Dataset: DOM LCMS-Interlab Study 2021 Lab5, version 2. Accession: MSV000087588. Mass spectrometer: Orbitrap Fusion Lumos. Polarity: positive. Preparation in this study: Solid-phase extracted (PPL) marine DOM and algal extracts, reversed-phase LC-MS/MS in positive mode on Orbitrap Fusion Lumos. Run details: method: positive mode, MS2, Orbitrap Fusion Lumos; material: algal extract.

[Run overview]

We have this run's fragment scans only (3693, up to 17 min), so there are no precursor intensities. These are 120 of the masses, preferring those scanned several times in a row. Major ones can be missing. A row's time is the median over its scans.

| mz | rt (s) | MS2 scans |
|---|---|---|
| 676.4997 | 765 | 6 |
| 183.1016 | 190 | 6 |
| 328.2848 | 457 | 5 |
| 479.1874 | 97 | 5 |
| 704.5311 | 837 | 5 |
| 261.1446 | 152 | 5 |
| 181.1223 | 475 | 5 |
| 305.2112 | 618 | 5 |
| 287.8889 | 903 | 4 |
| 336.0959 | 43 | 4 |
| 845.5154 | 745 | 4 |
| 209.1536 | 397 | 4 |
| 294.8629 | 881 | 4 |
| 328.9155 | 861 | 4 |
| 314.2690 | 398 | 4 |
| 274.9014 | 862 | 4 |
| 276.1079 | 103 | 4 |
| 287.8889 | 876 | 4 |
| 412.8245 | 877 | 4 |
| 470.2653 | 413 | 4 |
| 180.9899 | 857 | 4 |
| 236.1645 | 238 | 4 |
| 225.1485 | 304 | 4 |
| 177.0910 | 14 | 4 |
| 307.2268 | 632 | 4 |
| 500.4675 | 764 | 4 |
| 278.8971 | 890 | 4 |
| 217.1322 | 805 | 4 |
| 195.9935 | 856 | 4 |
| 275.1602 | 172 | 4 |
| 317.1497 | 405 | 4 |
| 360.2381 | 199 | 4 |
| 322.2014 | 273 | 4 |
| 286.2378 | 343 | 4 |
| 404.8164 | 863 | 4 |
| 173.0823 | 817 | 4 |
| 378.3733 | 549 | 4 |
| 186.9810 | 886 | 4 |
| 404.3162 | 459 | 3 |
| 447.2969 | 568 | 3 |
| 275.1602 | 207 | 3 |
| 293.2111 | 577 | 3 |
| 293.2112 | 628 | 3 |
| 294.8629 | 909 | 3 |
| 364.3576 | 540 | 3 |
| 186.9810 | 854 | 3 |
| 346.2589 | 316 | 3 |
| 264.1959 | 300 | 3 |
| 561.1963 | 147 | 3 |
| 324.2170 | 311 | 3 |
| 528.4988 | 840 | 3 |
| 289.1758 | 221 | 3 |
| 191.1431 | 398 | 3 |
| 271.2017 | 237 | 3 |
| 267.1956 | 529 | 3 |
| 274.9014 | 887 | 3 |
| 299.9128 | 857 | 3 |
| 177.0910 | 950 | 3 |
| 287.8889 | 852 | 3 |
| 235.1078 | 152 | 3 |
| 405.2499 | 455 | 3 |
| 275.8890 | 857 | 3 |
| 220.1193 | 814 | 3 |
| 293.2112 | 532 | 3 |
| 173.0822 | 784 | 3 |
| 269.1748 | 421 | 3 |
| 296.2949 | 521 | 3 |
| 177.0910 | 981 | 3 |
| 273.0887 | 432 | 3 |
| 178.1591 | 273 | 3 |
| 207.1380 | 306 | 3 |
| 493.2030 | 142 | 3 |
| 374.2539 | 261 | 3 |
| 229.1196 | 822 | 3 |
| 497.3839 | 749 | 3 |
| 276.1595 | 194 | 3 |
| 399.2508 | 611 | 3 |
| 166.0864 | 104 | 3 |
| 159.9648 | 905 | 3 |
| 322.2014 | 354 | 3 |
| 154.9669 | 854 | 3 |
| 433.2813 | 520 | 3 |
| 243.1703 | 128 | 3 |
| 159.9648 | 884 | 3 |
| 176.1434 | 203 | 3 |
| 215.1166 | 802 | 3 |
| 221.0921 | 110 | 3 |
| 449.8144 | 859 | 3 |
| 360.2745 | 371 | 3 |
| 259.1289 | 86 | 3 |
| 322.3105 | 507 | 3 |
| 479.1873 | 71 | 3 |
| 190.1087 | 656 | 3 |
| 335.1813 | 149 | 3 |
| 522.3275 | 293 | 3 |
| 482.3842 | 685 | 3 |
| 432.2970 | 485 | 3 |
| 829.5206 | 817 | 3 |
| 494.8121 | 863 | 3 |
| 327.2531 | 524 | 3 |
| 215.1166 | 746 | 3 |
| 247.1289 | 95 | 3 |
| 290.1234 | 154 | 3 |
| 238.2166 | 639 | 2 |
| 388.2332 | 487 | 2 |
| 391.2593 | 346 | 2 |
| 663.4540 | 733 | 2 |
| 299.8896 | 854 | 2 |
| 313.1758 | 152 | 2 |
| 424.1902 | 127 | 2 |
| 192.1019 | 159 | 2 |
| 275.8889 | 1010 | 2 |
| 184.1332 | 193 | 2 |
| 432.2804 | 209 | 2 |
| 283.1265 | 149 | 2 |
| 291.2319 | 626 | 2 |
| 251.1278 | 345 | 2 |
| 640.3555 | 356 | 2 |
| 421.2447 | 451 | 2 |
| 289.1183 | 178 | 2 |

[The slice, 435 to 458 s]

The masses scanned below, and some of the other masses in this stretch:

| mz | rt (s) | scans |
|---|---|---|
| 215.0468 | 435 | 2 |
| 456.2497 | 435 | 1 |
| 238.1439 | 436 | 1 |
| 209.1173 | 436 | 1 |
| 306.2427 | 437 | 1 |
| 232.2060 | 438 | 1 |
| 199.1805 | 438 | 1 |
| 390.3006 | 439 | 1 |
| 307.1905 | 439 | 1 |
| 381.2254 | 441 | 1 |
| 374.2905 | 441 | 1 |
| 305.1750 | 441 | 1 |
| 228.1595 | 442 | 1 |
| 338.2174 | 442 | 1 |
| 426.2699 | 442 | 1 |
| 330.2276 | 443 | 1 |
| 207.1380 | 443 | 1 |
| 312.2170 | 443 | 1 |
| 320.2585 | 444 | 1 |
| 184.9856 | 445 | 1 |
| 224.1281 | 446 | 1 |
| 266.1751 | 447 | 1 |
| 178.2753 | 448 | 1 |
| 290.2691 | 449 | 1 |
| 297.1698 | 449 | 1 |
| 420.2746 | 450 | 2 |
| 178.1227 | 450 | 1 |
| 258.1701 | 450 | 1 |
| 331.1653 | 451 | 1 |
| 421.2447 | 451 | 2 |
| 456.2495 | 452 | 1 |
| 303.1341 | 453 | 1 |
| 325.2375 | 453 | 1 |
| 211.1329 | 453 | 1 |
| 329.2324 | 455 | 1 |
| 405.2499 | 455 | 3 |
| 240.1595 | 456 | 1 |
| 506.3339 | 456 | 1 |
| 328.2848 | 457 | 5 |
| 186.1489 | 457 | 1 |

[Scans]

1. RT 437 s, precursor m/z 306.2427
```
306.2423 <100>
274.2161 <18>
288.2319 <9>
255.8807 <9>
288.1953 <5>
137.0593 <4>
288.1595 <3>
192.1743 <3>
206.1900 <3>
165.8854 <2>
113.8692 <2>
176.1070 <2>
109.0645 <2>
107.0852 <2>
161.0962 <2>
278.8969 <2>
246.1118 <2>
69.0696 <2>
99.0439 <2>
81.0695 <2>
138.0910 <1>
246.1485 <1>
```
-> Ion formula C19H32NO2+; adduct and structure open.
Fragment ions: 69.0696: C5H9+; 81.0695: C6H9+; 99.0439: C5H7O2+; 107.0852: C8H11+; 109.0645: C7H9O+; 137.0593: C8H9O2+; 138.0910: C8H12NO+; 161.0962: C11H13O+; 176.1070: C11H14NO+; 192.1743: C13H22N+; 206.1900: C14H24N+; 274.2161: C18H28NO+; 288.2319: C19H30NO+; 306.2423: C19H32NO2+ (precursor)

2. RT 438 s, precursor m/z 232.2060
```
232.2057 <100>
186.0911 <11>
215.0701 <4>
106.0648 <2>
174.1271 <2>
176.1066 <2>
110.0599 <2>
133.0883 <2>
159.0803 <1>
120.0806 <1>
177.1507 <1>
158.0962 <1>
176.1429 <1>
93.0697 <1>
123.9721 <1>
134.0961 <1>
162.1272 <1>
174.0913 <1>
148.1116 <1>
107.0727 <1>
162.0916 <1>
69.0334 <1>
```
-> Ion formula probably C16H26N+. This spectrum alone may not be enough to confirm it.

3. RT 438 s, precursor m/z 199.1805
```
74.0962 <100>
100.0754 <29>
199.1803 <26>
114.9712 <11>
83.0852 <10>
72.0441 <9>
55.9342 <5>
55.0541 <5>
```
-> Ion C11H23N2O+, likely [M+H]+ of C11H22N2O; structure open.
Chance of each structure for C11H22N2O [M+H]+: 3-cyclohexyl-1,1-diethylurea, CCN(CC)C(=O)NC1CCCCC1: 0.20; something else: 0.80
Fragment ions: 55.0541: C4H7+; 72.0441: C3H6NO+; 74.0962: C4H12N+; 83.0852: C6H11+; 100.0754: C5H10NO+; 199.1803: C11H23N2O+ (precursor)

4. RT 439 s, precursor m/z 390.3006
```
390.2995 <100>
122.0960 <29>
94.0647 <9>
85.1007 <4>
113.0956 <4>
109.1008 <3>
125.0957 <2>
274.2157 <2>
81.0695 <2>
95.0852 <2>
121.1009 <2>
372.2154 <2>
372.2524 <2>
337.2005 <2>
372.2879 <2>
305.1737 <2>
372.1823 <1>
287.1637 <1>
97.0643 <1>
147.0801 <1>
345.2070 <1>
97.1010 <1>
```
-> Ion C24H40NO3+, likely [M+H]+ of C24H39NO3; structure open.
Fragment ions: 81.0695: C6H9+; 85.1007: C6H13+; 94.0647: C6H8N+; 95.0852: C7H11+; 97.0643: C6H9O+; 97.1010: C7H13+; 109.1008: C8H13+; 113.0956: C7H13O+; 121.1009: C9H13+; 122.0960: C8H12N+; 125.0957: C8H13O+; 147.0801: C10H11O+; 274.2157: C18H28NO+; 372.2879: C24H38NO2+; 390.2995: C24H40NO3+ (precursor)

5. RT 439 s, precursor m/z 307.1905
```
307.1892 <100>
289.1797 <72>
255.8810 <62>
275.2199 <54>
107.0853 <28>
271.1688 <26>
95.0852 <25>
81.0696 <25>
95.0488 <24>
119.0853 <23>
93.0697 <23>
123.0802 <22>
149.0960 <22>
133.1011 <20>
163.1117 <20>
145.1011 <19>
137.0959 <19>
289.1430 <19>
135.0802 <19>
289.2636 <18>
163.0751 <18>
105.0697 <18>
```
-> A weak lead: FA 18:5;O2, C18H26O4, [M+H]+.
Fragment ions: 81.0696: C6H9+; 93.0697: C7H9+; 95.0488: C6H7O+; 95.0852: C7H11+; 105.0697: C8H9+; 107.0853: C8H11+; 119.0853: C9H11+; 123.0802: C8H11O+; 133.1011: C10H13+; 135.0802: C9H11O+; 137.0959: C9H13O+; 145.1011: C11H13+; 149.0960: C10H13O+; 163.0751: C10H11O2+; 163.1117: C11H15O+; 271.1688: C18H23O2+; 289.1797: C18H25O3+; 307.1892: C18H27O4+ (precursor)

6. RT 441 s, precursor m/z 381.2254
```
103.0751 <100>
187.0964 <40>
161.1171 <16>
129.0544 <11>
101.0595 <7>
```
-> By mass alone: 161.1171 C8H17O3+, 129.0544 C6H9O3+, 103.0751 C5H11O2+, 101.0595 C5H9O2+. No confident formula. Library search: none.

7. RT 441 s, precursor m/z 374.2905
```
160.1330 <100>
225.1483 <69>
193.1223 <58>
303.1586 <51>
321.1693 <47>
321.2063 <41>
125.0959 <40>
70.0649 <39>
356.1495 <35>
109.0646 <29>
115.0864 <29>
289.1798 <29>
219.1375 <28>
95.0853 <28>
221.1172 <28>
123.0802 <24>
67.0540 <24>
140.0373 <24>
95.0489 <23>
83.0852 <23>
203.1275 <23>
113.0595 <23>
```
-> By mass alone: 160.1330 C8H18NO2+, 125.0959 C8H13O+, 123.0802 C8H11O+, 115.0864 C5H11N2O+, 113.0595 C6H9O2+, 109.0646 C7H9O+, 95.0853 C7H11+, 95.0489 C6H7O+, 83.0852 C6H11+, 70.0649 C4H8N+, 67.0540 C5H7+. Often a marker: 70.0649 (proline immonium); isomers are possible. Formula candidates: C20H40NO5+ 0.11. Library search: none.

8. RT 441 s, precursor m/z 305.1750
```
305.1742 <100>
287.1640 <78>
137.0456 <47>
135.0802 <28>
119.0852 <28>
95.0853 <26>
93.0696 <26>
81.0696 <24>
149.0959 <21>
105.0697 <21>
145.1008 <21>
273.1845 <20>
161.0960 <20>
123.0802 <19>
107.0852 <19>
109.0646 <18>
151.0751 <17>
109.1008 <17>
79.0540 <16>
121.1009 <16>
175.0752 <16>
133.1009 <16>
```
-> Ion formula C18H25O4+; adduct and structure open.
Fragment ions: 79.0540: C6H7+; 81.0696: C6H9+; 93.0696: C7H9+; 95.0853: C7H11+; 105.0697: C8H9+; 107.0852: C8H11+; 109.0646: C7H9O+; 109.1008: C8H13+; 119.0852: C9H11+; 121.1009: C9H13+; 123.0802: C8H11O+; 133.1009: C10H13+; 135.0802: C9H11O+; 145.1008: C11H13+; 149.0959: C10H13O+; 151.0751: C9H11O2+; 161.0960: C11H13O+; 175.0752: C11H11O2+; 287.1640: C18H23O3+; 305.1742: C18H25O4+ (precursor)

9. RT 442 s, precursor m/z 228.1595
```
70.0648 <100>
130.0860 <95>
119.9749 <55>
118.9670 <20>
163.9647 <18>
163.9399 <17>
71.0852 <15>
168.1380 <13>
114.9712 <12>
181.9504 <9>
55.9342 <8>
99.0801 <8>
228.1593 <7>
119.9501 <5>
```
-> Ion C12H22NO3+, likely [M+H]+ of C12H21NO3; structure open. Likely class: Carboxylic acids and derivatives.
Fragment ions: 70.0648: C4H8N+; 71.0852: C5H11+; 99.0801: C6H11O+; 130.0860: C6H12NO2+; 168.1380: C10H18NO+; 228.1593: C12H22NO3+ (precursor)

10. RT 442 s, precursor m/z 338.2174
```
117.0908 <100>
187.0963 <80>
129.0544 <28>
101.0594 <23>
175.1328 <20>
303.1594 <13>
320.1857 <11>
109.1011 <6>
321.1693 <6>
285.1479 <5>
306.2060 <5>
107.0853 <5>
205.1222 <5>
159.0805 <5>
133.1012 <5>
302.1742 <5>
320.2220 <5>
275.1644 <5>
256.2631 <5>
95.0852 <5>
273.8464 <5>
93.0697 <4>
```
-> Ion C15H32NO7+, likely [M+NH4]+ of C15H28O7; structure open.
Fragment ions: 93.0697: C7H9+; 95.0852: C7H11+; 101.0594: C5H9O2+; 107.0853: C8H11+; 109.1011: C8H13+; 117.0908: C6H13O2+; 129.0544: C6H9O3+; 133.1012: C10H13+; 159.0805: C11H11O+; 175.1328: C9H19O3+; 205.1222: C13H17O2+

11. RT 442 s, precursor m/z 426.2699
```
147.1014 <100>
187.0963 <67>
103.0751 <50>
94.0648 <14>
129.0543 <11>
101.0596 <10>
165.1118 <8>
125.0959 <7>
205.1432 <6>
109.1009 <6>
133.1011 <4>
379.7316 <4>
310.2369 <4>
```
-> Formula candidates: C19H40NO9+ 0.79. Top candidate: [M+NH4]+ of C19H36O9. Under C19H40NO9+: fragments: 310.2369 C18H32NO3+, 205.1432 C10H21O4+, 187.0963 C9H15O4+, 165.1118 C7H17O4+, 147.1014 C7H15O3+, 133.1011 C10H13+, 129.0543 C6H9O3+, 125.0959 C8H13O+, 109.1009 C8H13+, 103.0751 C5H11O2+, 101.0596 C5H9O2+. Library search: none.

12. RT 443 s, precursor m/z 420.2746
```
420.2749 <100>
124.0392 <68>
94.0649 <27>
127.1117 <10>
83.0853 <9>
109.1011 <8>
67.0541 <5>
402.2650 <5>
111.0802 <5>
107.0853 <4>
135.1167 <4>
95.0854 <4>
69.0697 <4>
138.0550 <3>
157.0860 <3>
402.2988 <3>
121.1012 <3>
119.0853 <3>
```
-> Ion formula C24H38NO5+; adduct and structure open.
Fragment ions: 67.0541: C5H7+; 69.0697: C5H9+; 83.0853: C6H11+; 94.0649: C6H8N+; 95.0854: C7H11+; 107.0853: C8H11+; 109.1011: C8H13+; 111.0802: C7H11O+; 119.0853: C9H11+; 121.1012: C9H13+; 124.0392: C6H6NO2+; 127.1117: C8H15O+; 135.1167: C10H15+; 138.0550: C7H8NO2+; 157.0860: C8H13O3+; 420.2749: C24H38NO5+ (precursor)

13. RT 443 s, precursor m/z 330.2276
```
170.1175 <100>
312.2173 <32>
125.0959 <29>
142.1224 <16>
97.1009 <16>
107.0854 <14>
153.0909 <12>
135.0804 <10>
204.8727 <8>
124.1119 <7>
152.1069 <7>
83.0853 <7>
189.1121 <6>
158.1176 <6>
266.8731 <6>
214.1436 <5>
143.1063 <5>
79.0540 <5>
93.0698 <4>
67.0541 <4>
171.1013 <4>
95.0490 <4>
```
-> Ion formula C17H32NO5+; adduct and structure open.
Fragment ions: 67.0541: C5H7+; 79.0540: C6H7+; 83.0853: C6H11+; 93.0698: C7H9+; 95.0490: C6H7O+; 97.1009: C7H13+; 107.0854: C8H11+; 124.1119: C8H14N+; 125.0959: C8H13O+; 135.0804: C9H11O+; 142.1224: C8H16NO+; 143.1063: C8H15O2+; 152.1069: C9H14NO+; 153.0909: C9H13O2+; 158.1176: C8H16NO2+; 170.1175: C9H16NO2+; 171.1013: C9H15O3+; 189.1121: C9H17O4+; 214.1436: C11H20NO3+

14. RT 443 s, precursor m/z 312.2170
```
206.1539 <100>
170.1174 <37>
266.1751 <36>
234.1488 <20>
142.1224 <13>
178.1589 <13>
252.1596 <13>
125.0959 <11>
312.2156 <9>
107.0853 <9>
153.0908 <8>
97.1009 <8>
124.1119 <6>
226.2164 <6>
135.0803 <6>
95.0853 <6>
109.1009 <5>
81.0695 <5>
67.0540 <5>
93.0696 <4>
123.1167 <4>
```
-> Ion formula C17H30NO4+; adduct and structure open.
Fragment ions: 67.0540: C5H7+; 81.0695: C6H9+; 93.0696: C7H9+; 95.0853: C7H11+; 97.1009: C7H13+; 107.0853: C8H11+; 109.1009: C8H13+; 123.1167: C9H15+; 124.1119: C8H14N+; 125.0959: C8H13O+; 135.0803: C9H11O+; 142.1224: C8H16NO+; 153.0908: C9H13O2+; 170.1174: C9H16NO2+; 178.1589: C12H20N+; 206.1539: C13H20NO+; 226.2164: C14H28NO+; 234.1488: C14H20NO2+; 252.1596: C14H22NO3+; 266.1751: C15H24NO3+; 312.2156: C17H30NO4+ (precursor)

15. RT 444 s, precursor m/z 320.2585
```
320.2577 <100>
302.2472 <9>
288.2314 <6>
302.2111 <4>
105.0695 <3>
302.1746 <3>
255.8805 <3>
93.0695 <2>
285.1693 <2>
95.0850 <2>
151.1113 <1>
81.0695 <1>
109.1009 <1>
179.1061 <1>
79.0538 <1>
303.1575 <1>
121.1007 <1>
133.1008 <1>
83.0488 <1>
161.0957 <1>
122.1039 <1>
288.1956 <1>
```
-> Ion formula C20H34NO2+; adduct and structure open.
Fragment ions: 79.0538: C6H7+; 81.0695: C6H9+; 83.0488: C5H7O+; 93.0695: C7H9+; 95.0850: C7H11+; 105.0695: C8H9+; 109.1009: C8H13+; 121.1007: C9H13+; 133.1008: C10H13+; 151.1113: C10H15O+; 161.0957: C11H13O+; 179.1061: C11H15O2+; 288.2314: C19H30NO+; 302.2472: C20H32NO+; 320.2577: C20H34NO2+ (precursor)

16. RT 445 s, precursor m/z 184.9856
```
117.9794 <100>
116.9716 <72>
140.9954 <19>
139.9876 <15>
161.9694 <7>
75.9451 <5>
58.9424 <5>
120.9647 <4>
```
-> Reads as inorganic or metal-containing ion.

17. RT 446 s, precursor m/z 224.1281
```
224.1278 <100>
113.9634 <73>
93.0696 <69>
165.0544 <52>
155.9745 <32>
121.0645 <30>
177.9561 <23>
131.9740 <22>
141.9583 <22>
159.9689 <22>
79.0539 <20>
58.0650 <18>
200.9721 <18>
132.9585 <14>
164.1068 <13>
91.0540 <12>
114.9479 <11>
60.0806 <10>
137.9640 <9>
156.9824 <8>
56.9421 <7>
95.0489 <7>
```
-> Ion formula probably C12H18NO3+.

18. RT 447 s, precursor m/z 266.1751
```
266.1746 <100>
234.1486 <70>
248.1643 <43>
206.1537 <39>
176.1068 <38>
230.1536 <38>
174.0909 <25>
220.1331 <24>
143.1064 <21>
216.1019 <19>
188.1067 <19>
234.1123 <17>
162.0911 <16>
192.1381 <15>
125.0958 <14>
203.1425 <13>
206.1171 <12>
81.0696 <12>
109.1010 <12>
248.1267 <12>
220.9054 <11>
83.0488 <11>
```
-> Ion formula C15H24NO3+; adduct and structure open.
Fragment ions: 81.0696: C6H9+; 83.0488: C5H7O+; 109.1010: C8H13+; 125.0958: C8H13O+; 143.1064: C8H15O2+; 162.0911: C10H12NO+; 176.1068: C11H14NO+; 188.1067: C12H14NO+; 192.1381: C12H18NO+; 203.1425: C14H19O+; 206.1171: C12H16NO2+; 206.1537: C13H20NO+; 220.1331: C13H18NO2+; 230.1536: C15H20NO+; 234.1486: C14H20NO2+; 248.1643: C15H22NO2+; 266.1746: C15H24NO3+ (precursor)

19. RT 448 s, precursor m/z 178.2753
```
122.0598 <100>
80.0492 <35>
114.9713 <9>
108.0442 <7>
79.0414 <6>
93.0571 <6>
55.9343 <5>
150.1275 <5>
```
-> No confident formula. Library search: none.

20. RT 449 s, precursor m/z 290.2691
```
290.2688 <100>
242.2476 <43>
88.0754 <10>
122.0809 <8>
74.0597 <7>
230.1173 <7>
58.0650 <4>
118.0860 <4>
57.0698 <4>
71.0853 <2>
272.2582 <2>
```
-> Ion formula C16H36NO3+; adduct and structure open.
Fragment ions: 57.0698: C4H9+; 58.0650: C3H8N+; 71.0853: C5H11+; 74.0597: C3H8NO+; 88.0754: C4H10NO+; 118.0860: C5H12NO2+; 122.0809: C4H12NO3+; 242.2476: C15H32NO+; 272.2582: C16H34NO2+; 290.2688: C16H36NO3+ (precursor)

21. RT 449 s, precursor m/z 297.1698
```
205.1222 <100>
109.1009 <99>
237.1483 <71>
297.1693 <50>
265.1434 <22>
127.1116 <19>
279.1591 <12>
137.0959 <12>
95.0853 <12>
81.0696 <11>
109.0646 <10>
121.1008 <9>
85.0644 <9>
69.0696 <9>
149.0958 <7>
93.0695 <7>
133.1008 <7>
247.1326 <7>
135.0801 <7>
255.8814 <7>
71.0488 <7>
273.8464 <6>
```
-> Ion formula C16H25O5+; adduct and structure open.
Fragment ions: 69.0696: C5H9+; 71.0488: C4H7O+; 81.0696: C6H9+; 85.0644: C5H9O+; 93.0695: C7H9+; 95.0853: C7H11+; 109.0646: C7H9O+; 109.1009: C8H13+; 121.1008: C9H13+; 127.1116: C8H15O+; 133.1008: C10H13+; 135.0801: C9H11O+; 137.0959: C9H13O+; 149.0958: C10H13O+; 205.1222: C13H17O2+; 237.1483: C14H21O3+; 247.1326: C15H19O3+; 265.1434: C15H21O4+; 279.1591: C16H23O4+; 297.1693: C16H25O5+ (precursor)

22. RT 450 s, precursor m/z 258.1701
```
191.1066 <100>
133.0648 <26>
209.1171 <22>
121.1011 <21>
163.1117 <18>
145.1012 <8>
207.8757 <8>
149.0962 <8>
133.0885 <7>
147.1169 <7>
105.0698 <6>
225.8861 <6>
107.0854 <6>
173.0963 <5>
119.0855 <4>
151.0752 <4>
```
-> Ion C13H24NO4+, likely [M+NH4]+ of C13H20O4; structure open.
Fragment ions: 105.0698: C8H9+; 107.0854: C8H11+; 119.0855: C9H11+; 121.1011: C9H13+; 133.0648: C9H9O+; 145.1012: C11H13+; 147.1169: C11H15+; 149.0962: C10H13O+; 163.1117: C11H15O+; 173.0963: C12H13O+; 191.1066: C12H15O2+; 209.1171: C12H17O3+

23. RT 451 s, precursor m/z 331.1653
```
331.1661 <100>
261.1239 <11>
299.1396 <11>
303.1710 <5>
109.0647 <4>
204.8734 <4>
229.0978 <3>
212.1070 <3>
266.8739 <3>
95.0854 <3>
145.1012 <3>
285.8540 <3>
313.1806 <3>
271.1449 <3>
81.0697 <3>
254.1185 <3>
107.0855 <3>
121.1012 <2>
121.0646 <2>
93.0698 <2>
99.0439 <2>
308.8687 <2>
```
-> Ion formula probably C18H23N2O4+.
Fragment ions: 81.0697: C6H9+; 93.0698: C7H9+; 95.0854: C7H11+; 99.0439: C5H7O2+; 107.0855: C8H11+; 109.0647: C7H9O+; 121.0646: C8H9O+; 121.1012: C9H13+; 145.1012: C11H13+; 212.1070: C14H14NO+; 331.1661: C18H23N2O4+ (precursor)

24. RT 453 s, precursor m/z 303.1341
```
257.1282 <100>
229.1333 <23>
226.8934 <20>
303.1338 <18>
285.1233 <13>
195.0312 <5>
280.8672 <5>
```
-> Ion C16H19N2O4+, likely [M+H]+ of C16H18N2O4; structure open.
Chance of each structure for C16H18N2O4 [M+H]+: C=CC1=C(C)C(=CC2=C(C)C(CCC(=O)O)C(=O)N2)NC1=O: 0.10; CCC1=C(C)C(=O)NC1=CC1=NC(=O)C(CCC(=O)O)=C1C (in silico): 0.07; something else: 0.83
Fragment ions: 229.1333: C14H17N2O+; 257.1282: C15H17N2O2+; 285.1233: C16H17N2O3+; 303.1338: C16H19N2O4+ (precursor)

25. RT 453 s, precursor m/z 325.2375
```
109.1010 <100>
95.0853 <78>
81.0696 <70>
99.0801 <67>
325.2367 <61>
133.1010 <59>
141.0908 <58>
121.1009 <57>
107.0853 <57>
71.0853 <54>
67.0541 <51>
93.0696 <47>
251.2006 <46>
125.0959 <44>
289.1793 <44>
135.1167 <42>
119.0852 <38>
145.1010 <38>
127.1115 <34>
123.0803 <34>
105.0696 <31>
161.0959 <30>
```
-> Ion formula C19H33O4+; adduct and structure open. This scan alone may not settle the call.
Fragment ions: 67.0541: C5H7+; 71.0853: C5H11+; 81.0696: C6H9+; 93.0696: C7H9+; 95.0853: C7H11+; 99.0801: C6H11O+; 105.0696: C8H9+; 107.0853: C8H11+; 109.1010: C8H13+; 119.0852: C9H11+; 121.1009: C9H13+; 123.0803: C8H11O+; 125.0959: C8H13O+; 127.1115: C8H15O+; 133.1010: C10H13+; 135.1167: C10H15+; 141.0908: C8H13O2+; 145.1010: C11H13+; 161.0959: C11H13O+; 251.2006: C16H27O2+; 325.2367: C19H33O4+ (precursor)

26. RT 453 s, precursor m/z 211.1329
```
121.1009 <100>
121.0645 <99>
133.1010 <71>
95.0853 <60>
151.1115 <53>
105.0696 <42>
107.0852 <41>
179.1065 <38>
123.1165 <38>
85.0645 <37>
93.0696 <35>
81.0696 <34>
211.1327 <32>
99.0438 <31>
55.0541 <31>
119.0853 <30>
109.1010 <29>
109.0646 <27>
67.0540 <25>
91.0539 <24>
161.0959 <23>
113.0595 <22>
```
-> Ion C12H19O3+, likely [M+H]+ of C12H18O3; structure open.
Fragment ions: 55.0541: C4H7+; 67.0540: C5H7+; 81.0696: C6H9+; 85.0645: C5H9O+; 91.0539: C7H7+; 93.0696: C7H9+; 95.0853: C7H11+; 99.0438: C5H7O2+; 105.0696: C8H9+; 107.0852: C8H11+; 109.0646: C7H9O+; 109.1010: C8H13+; 113.0595: C6H9O2+; 119.0853: C9H11+; 121.0645: C8H9O+; 121.1009: C9H13+; 123.1165: C9H15+; 133.1010: C10H13+; 151.1115: C10H15O+; 161.0959: C11H13O+; 179.1065: C11H15O2+; 211.1327: C12H19O3+ (precursor)

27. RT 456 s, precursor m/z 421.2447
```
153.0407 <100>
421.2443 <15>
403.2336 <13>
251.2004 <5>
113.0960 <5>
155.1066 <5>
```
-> Ion C21H33N4O5+, likely [M+H]+ of C21H32N4O5; structure open.
Fragment ions: 113.0960: C7H13O+; 153.0407: C5H5N4O2+; 155.1066: C9H15O2+; 251.2004: C16H27O2+; 403.2336: C21H31N4O4+; 421.2443: C21H33N4O5+ (precursor)

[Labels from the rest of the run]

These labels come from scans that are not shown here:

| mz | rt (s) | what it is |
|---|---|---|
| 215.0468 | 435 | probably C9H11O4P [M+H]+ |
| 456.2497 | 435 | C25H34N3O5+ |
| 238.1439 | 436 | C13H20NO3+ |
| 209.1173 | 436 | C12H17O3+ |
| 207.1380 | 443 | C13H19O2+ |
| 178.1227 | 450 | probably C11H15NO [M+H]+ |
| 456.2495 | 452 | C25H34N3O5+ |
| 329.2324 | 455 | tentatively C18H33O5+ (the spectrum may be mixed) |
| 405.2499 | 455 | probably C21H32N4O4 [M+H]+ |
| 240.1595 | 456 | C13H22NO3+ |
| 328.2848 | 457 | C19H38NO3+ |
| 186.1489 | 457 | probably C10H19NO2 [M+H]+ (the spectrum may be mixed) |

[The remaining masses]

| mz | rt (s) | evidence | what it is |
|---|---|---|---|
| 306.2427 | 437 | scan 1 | C19H32NO2+ |
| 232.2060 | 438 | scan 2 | tentatively C16H26N+ |
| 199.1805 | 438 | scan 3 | probably C11H22N2O [M+H]+ |
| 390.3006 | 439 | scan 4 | probably C24H39NO3 [M+H]+ |
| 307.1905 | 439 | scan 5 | tentatively FA 18:5;O2, C18H26O4 [M+H]+ |
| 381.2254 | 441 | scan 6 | unknown |
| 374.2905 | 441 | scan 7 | unknown |
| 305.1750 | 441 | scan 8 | C18H25O4+ |
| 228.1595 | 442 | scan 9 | probably C12H21NO3 [M+H]+ |
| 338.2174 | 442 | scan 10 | probably C15H28O7 [M+NH4]+ |
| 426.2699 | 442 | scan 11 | unknown |
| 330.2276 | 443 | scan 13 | C17H32NO5+ |
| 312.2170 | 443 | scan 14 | C17H30NO4+ |
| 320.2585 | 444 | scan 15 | C20H34NO2+ |
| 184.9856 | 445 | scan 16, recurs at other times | probably an inorganic or metal-containing ion (perhaps background, or a peak's tail) |
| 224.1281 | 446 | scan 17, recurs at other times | tentatively C12H18NO3+ (perhaps background, or a peak's tail) |
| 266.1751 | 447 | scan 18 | C15H24NO3+ |
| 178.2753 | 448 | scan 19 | unknown |
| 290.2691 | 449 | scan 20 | C16H36NO3+ |
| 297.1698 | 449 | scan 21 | C16H25O5+ |
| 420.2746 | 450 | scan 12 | C24H38NO5+ |
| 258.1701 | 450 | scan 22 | probably C13H20O4 [M+NH4]+ |
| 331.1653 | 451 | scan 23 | tentatively C18H23N2O4+ |
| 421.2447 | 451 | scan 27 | probably C21H32N4O5 [M+H]+ |
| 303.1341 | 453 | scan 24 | probably C16H18N2O4 [M+H]+ |
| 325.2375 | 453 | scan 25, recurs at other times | probably C19H33O4+ (perhaps background, or a peak's tail) |
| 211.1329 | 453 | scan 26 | probably C12H18O3 [M+H]+ |
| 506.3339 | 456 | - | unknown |